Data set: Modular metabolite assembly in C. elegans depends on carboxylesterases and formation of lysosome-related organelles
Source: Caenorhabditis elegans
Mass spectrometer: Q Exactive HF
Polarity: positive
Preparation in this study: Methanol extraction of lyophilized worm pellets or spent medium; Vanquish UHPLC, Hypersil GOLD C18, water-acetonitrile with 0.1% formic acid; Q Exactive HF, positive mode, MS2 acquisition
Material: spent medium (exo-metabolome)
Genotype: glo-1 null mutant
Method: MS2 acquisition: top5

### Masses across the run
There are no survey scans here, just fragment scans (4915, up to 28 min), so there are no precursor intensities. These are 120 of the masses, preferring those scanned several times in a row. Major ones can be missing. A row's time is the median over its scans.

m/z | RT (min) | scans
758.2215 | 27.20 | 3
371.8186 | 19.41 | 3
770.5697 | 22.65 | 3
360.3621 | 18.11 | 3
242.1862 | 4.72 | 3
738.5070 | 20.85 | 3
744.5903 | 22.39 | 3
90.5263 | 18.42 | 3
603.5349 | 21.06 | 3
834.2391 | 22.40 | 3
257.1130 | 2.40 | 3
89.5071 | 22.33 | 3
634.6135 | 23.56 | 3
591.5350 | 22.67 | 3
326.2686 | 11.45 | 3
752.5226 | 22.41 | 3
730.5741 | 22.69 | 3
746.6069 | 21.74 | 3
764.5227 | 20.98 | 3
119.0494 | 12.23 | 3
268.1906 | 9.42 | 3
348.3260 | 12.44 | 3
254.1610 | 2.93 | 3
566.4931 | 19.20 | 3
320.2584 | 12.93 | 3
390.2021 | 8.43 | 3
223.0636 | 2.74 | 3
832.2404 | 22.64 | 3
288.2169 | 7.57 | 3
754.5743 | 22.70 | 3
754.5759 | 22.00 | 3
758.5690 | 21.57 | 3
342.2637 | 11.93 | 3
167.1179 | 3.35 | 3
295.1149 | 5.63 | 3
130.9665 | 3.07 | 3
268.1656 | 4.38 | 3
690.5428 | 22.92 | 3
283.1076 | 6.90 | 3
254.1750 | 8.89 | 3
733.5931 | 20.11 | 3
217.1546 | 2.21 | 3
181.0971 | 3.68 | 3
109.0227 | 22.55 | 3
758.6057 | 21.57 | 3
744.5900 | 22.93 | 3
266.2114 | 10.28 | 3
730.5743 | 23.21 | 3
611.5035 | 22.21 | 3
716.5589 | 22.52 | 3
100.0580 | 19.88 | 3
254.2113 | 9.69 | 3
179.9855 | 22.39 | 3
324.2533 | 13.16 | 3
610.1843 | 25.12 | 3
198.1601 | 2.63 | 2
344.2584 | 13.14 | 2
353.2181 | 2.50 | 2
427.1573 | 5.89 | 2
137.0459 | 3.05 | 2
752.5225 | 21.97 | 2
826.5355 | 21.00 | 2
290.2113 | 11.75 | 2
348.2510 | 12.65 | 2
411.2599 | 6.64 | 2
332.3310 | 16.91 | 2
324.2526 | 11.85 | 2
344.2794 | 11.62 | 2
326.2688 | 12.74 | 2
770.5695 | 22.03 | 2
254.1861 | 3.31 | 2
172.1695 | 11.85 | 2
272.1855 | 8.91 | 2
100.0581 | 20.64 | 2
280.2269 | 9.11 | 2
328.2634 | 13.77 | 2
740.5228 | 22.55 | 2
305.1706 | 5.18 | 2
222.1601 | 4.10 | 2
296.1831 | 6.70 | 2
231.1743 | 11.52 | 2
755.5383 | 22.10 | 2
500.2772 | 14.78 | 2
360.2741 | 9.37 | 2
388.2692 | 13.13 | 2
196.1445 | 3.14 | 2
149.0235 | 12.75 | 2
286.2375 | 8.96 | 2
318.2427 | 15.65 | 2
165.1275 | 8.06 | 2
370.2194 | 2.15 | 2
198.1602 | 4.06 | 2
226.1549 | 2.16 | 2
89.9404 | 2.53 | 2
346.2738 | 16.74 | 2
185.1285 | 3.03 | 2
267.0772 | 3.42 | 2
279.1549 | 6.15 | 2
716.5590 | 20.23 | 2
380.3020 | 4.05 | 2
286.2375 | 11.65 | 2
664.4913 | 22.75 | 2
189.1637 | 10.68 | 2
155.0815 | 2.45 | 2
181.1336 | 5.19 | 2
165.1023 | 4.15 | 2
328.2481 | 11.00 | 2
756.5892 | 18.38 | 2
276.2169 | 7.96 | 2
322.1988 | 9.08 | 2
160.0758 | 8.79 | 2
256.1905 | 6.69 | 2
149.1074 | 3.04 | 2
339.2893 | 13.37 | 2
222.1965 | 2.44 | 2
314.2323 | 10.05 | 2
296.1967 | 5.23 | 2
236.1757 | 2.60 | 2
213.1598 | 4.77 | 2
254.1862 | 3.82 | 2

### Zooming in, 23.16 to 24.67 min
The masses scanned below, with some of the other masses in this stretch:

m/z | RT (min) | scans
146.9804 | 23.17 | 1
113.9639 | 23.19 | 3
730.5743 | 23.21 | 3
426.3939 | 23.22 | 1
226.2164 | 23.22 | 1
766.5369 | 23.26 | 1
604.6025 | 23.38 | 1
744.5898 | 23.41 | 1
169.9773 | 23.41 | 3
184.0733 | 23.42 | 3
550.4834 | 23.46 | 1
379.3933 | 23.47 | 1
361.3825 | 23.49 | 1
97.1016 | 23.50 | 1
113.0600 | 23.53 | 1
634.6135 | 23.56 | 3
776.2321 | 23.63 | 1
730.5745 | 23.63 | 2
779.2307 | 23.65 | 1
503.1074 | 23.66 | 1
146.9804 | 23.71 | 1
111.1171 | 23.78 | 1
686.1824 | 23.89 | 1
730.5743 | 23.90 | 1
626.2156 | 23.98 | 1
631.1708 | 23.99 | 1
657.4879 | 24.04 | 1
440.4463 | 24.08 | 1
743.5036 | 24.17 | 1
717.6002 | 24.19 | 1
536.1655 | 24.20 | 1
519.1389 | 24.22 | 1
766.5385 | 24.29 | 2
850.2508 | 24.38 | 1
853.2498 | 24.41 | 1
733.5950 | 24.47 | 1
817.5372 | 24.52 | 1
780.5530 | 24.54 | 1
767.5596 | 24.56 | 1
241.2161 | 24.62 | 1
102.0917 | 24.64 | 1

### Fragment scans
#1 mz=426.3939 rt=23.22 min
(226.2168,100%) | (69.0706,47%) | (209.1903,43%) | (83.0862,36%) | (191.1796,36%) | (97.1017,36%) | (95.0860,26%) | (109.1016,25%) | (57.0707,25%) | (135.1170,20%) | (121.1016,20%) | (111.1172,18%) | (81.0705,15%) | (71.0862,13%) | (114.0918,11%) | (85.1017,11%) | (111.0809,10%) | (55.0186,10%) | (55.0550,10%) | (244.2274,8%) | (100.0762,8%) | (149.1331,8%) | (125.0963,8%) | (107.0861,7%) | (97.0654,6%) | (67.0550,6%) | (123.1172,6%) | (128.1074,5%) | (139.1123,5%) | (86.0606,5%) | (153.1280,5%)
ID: [M+H]+ of C26H51NO3; a weak lead is [(3R)-1-amino-1-oxotetradecan-3-yl] dodecanoate, CCCCCCCCCCCC(=O)OC(CCCCCCCCCCC)CC(N)=O or something close to it. (p = 0.50). Likely class: Fatty Acyls.
Candidates for C26H51NO3 [M+H]+, with the chance of each:
- [(3R)-1-amino-1-oxotetradecan-3-yl] dodecanoate, CCCCCCCCCCCC(=O)OC(CCCCCCCCCCC)CC(N)=O: 26%
- not listed: 74%
Peak formulas, by exact mass:
- 244.2274 C14H30NO2+ (loss of C12H22O)
- 226.2168 C14H28NO+
- 209.1903 C14H25O+
- 191.1796 C14H23+
- 153.1280 C10H17O+
- 149.1331 C11H17+
- 139.1123 C9H15O+
- 135.1170 C10H15+
- 128.1074 C7H14NO+
- 125.0963 C8H13O+
- 123.1172 C9H15+
- 121.1016 C9H13+
- 114.0918 C6H12NO+
- 111.1172 C8H15+
- 111.0809 C7H11O+
- 109.1016 C8H13+
- 107.0861 C8H11+
- 100.0762 C5H10NO+
- 97.1017 C7H13+
- 97.0654 C6H9O+
- 95.0860 C7H11+
- 86.0606 C4H8NO+
- 85.1017 C6H13+
- 83.0862 C6H11+
- 81.0705 C6H9+
- 71.0862 C5H11+
- 69.0706 C5H9+
- 67.0550 C5H7+
- 57.0707 C4H9+
- 55.0550 C4H7+
- 55.0186 C3H3O+

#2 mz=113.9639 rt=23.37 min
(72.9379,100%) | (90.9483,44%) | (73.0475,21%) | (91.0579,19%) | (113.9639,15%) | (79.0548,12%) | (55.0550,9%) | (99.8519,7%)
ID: Likely iron adduct ion: FeC2H4NO+. (p = 0.97)

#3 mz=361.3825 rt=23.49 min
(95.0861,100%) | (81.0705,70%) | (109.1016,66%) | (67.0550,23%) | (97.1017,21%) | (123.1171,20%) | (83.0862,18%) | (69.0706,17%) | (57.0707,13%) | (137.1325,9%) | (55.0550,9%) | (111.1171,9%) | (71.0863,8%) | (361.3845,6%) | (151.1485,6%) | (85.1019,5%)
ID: Composition C26H49+; not identified further. (p = 0.92).
Peak formulas, by exact mass:
- 361.3845 C26H49+ (precursor)
- 151.1485 C11H19+
- 137.1325 C10H17+
- 123.1171 C9H15+
- 111.1171 C8H15+
- 109.1016 C8H13+
- 97.1017 C7H13+
- 95.0861 C7H11+
- 85.1019 C6H13+
- 83.0862 C6H11+
- 81.0705 C6H9+
- 71.0863 C5H11+
- 69.0706 C5H9+
- 67.0550 C5H7+
- 57.0707 C4H9+
- 55.0550 C4H7+

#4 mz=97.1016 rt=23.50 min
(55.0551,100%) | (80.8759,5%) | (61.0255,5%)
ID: Composition C7H13+; not identified further. Possibly formed in the source. (p = 0.91).
Peak formulas, by exact mass:
- 55.0551 C4H7+ (loss of C3H6)

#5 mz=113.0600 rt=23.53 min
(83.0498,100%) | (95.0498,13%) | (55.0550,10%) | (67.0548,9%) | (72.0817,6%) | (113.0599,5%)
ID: Composition C6H9O2+; not identified further. (p = 0.97).
Peak formulas, by exact mass:
- 113.0599 C6H9O2+ (precursor)
- 95.0498 C6H7O+ (loss of H2O)
- 83.0498 C5H7O+ (loss of CH2O)
- 67.0548 C5H7+ (loss of CH2O2)
- 55.0550 C4H7+ (loss of C2H2O2)

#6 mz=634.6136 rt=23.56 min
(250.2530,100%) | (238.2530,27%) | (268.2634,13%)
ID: Composition C41H80NO3+; not identified further.

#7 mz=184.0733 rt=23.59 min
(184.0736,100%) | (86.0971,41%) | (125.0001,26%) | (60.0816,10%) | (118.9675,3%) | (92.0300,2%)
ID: Best structure, with high confidence: Phosphocholine, C[N+](C)(C)CCOP(=O)([O-])O (C5H15NO4P, [M]+). (p = 0.95).
Candidates for C5H14NO4P [M]+, with the chance of each:
- Phosphocholine, C[N+](C)(C)CCOP(=O)([O-])O: 95%
- not listed: 5%
Peak formulas, by exact mass:
- 184.0736 C5H15NO4P+ (precursor)
- 125.0001 C2H6O4P+ (loss of C3H9N)
- 86.0971 C5H12N+ (loss of H3PO4)
- 60.0816 C3H10N+ protonated trimethylamine

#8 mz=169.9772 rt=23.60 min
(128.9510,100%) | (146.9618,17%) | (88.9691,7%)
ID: Reads as inorganic or metal-containing ion. (p = 0.80)

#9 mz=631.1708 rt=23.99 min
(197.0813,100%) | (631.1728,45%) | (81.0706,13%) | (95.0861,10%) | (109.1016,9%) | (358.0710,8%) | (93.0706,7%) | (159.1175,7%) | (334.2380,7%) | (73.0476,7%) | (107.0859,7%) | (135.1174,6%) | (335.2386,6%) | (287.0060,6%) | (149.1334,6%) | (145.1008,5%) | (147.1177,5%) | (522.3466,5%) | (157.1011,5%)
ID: Low-mass fragments fit 159.1175 C12H15+, 149.1334 C11H17+, 147.1177 C11H15+, 135.1174 C10H15+, 109.1016 C8H13+, 107.0859 C8H11+, 95.0861 C7H11+, 93.0706 C7H9+, 81.0706 C6H9+. No confident formula. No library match.

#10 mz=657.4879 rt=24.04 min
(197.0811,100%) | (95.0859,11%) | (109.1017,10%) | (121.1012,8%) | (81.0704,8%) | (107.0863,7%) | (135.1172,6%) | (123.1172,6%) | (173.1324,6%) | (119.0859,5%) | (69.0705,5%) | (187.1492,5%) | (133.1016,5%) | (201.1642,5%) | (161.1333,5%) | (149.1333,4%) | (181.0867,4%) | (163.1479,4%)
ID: Tentative composition C44H65O4+. (p = 0.53).
Peak formulas, by exact mass:
- 201.1642 C15H21+
- 197.0811 C10H13O4+
- 187.1492 C14H19+
- 181.0867 C10H13O3+
- 173.1324 C13H17+
- 163.1479 C12H19+
- 161.1333 C12H17+
- 149.1333 C11H17+
- 135.1172 C10H15+
- 133.1016 C10H13+
- 123.1172 C9H15+
- 121.1012 C9H13+
- 119.0859 C9H11+
- 109.1017 C8H13+
- 107.0863 C8H11+
- 95.0859 C7H11+
- 81.0704 C6H9+
- 69.0705 C5H9+

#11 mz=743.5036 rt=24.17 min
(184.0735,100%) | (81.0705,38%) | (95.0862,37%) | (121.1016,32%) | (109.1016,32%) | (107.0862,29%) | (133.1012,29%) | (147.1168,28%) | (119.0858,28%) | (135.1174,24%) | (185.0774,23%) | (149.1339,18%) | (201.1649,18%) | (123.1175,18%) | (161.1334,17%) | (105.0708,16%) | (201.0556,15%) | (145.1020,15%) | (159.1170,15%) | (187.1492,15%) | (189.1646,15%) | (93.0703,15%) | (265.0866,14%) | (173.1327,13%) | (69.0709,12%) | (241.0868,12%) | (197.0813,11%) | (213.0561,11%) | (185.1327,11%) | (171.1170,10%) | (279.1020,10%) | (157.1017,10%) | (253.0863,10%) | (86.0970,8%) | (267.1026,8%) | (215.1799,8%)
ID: Low-mass fragments fit 173.1327 C13H17+, 161.1334 C12H17+, 159.1170 C12H15+, 157.1017 C12H13+, 145.1020 C11H13+, 135.1174 C10H15+, 123.1175 C9H15+, 121.1016 C9H13+, 119.0858 C9H11+, 109.1016 C8H13+, 107.0862 C8H11+, 105.0708 C8H9+, 95.0862 C7H11+, 93.0703 C7H9+, 86.0970 C5H12N+, 81.0705 C6H9+. No confident formula. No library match.

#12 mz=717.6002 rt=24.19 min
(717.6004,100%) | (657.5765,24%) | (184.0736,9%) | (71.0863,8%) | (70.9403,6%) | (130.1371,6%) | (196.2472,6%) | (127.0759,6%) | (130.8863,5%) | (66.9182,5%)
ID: Low-mass fragments fit 127.0759 C7H11O2+, 71.0863 C5H11+. No confident formula. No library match.

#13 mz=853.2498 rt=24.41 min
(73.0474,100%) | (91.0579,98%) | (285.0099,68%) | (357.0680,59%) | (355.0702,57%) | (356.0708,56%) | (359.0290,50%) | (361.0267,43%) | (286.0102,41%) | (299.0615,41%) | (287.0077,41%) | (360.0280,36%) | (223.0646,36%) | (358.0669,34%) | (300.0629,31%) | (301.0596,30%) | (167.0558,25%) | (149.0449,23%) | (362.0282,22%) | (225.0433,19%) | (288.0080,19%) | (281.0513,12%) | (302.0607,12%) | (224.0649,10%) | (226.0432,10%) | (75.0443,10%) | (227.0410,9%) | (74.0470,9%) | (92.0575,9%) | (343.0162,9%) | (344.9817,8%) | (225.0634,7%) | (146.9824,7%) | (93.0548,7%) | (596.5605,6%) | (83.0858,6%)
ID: Low-mass fragments fit 149.0449 C5H9O5+, 93.0548 C3H9O3+, 83.0858 C6H11+, 75.0443 C3H7O2+. No confident formula. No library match.

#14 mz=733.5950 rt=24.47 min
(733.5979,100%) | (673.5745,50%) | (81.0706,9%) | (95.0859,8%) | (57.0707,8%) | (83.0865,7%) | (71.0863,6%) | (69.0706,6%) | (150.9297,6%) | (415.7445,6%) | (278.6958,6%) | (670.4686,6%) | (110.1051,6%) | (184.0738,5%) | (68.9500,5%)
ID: Low-mass fragments fit 95.0859 C7H11+, 81.0706 C6H9+, 71.0863 C5H11+, 69.0706 C5H9+. Ranked ion formulas (unconfirmed): C40H81N2O9+, score 0.08. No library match.

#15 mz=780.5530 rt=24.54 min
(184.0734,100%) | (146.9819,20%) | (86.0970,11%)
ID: Likely the lipid PC 36:5 (C44H78NO8P, [M+H]+). (p = 0.82).
Peak formulas, by exact mass:
- 184.0734 C5H15NO4P+
- 86.0970 C5H12N+

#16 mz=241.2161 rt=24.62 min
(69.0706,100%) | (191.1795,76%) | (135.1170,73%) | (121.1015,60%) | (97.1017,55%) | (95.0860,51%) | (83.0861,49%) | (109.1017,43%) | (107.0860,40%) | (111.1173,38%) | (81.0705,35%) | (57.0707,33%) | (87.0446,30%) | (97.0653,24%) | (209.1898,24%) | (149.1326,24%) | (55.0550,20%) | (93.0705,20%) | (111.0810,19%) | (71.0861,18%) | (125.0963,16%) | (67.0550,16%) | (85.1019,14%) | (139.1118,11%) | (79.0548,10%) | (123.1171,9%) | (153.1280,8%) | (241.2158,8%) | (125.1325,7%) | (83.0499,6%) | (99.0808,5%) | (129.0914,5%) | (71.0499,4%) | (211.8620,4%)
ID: Likely formula C15H28O2 ([M+H]+, ion C15H29O2+). (p = 0.77). Likely class: Fatty Acyls.
Peak formulas, by exact mass:
- 241.2158 C15H29O2+ (precursor)
- 191.1795 C14H23+
- 153.1280 C10H17O+ (loss of C5H12O)
- 139.1118 C9H15O+ (loss of C6H14O)
- 129.0914 C7H13O2+ (loss of C8H16)
- 125.1325 C9H17+ (loss of C6H12O2)
- 125.0963 C8H13O+ (loss of C7H16O)
- 123.1171 C9H15+ (loss of C6H14O2)
- 121.1015 C9H13+
- 111.1173 C8H15+ (loss of C7H14O2)
- 111.0810 C7H11O+ (loss of C8H18O)
- 109.1017 C8H13+ (loss of C7H16O2)
- 107.0860 C8H11+
- 99.0808 C6H11O+ (loss of C9H18O)
- 97.1017 C7H13+ (loss of C8H16O2)
- 97.0653 C6H9O+ (loss of C9H20O)
- 95.0860 C7H11+ (loss of C8H18O2)
- 93.0705 C7H9+
- 87.0446 C4H7O2+ (loss of C11H22)
- 85.1019 C6H13+ (loss of C9H16O2)
- 83.0861 C6H11+ (loss of C9H18O2)
- 83.0499 C5H7O+ (loss of C10H22O)
- 81.0705 C6H9+ (loss of C9H20O2)
- 79.0548 C6H7+
- 71.0861 C5H11+ (loss of C10H18O2)
- 71.0499 C4H7O+ (loss of C11H22O)
- 69.0706 C5H9+ (loss of C10H20O2)
- 67.0550 C5H7+ (loss of C10H22O2)
- 57.0707 C4H9+ (loss of C11H20O2)
- 55.0550 C4H7+ (loss of C11H22O2)

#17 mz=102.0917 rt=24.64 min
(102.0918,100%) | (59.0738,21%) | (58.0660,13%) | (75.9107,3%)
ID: Tentative composition C5H12NO+. (p = 0.68).
Peak formulas, by exact mass:
- 102.0918 C5H12NO+ (precursor)
- 58.0660 C3H8N+ (loss of C2H4O)

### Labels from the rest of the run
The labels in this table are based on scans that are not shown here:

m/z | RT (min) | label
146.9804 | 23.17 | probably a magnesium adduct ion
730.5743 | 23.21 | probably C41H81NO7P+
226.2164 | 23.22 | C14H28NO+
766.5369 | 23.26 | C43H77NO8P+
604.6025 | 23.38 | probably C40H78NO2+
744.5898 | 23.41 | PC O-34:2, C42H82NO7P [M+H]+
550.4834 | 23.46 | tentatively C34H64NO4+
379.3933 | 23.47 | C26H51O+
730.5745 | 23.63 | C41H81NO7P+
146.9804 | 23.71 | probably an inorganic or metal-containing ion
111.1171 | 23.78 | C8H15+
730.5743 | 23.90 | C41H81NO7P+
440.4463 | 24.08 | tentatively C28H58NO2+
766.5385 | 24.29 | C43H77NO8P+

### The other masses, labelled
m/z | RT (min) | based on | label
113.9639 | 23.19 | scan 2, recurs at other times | probably an iron adduct ion (perhaps background, or a peak's tail)
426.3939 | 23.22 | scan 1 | tentatively [(3R)-1-amino-1-oxotetradecan-3-yl] dodecanoate or an isomer, C26H51NO3 [M+H]+
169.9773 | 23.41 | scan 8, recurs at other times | probably an inorganic or metal-containing ion (perhaps background, or a peak's tail)
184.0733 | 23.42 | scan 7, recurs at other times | Phosphocholine, C5H15NO4P [M]+ (perhaps background, or a peak's tail)
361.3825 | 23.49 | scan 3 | C26H49+
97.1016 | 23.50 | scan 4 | probably C7H13+
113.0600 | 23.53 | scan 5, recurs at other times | C6H9O2+ (perhaps background, or a peak's tail)
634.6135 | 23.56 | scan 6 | probably C41H80NO3+
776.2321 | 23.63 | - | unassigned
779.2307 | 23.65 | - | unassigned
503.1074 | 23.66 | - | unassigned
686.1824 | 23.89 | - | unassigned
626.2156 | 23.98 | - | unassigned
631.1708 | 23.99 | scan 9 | unassigned
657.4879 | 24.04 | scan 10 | tentatively C44H65O4+
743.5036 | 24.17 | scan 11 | unassigned
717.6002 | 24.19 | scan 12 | unassigned
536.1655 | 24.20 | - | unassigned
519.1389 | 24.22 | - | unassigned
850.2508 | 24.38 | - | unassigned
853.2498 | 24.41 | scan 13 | unassigned
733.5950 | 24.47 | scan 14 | unassigned
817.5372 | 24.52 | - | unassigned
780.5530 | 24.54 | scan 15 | likely PC 36:5, C44H78NO8P [M+H]+
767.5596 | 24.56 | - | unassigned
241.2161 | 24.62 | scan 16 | probably C15H28O2 [M+H]+
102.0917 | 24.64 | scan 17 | tentatively C5H12NO+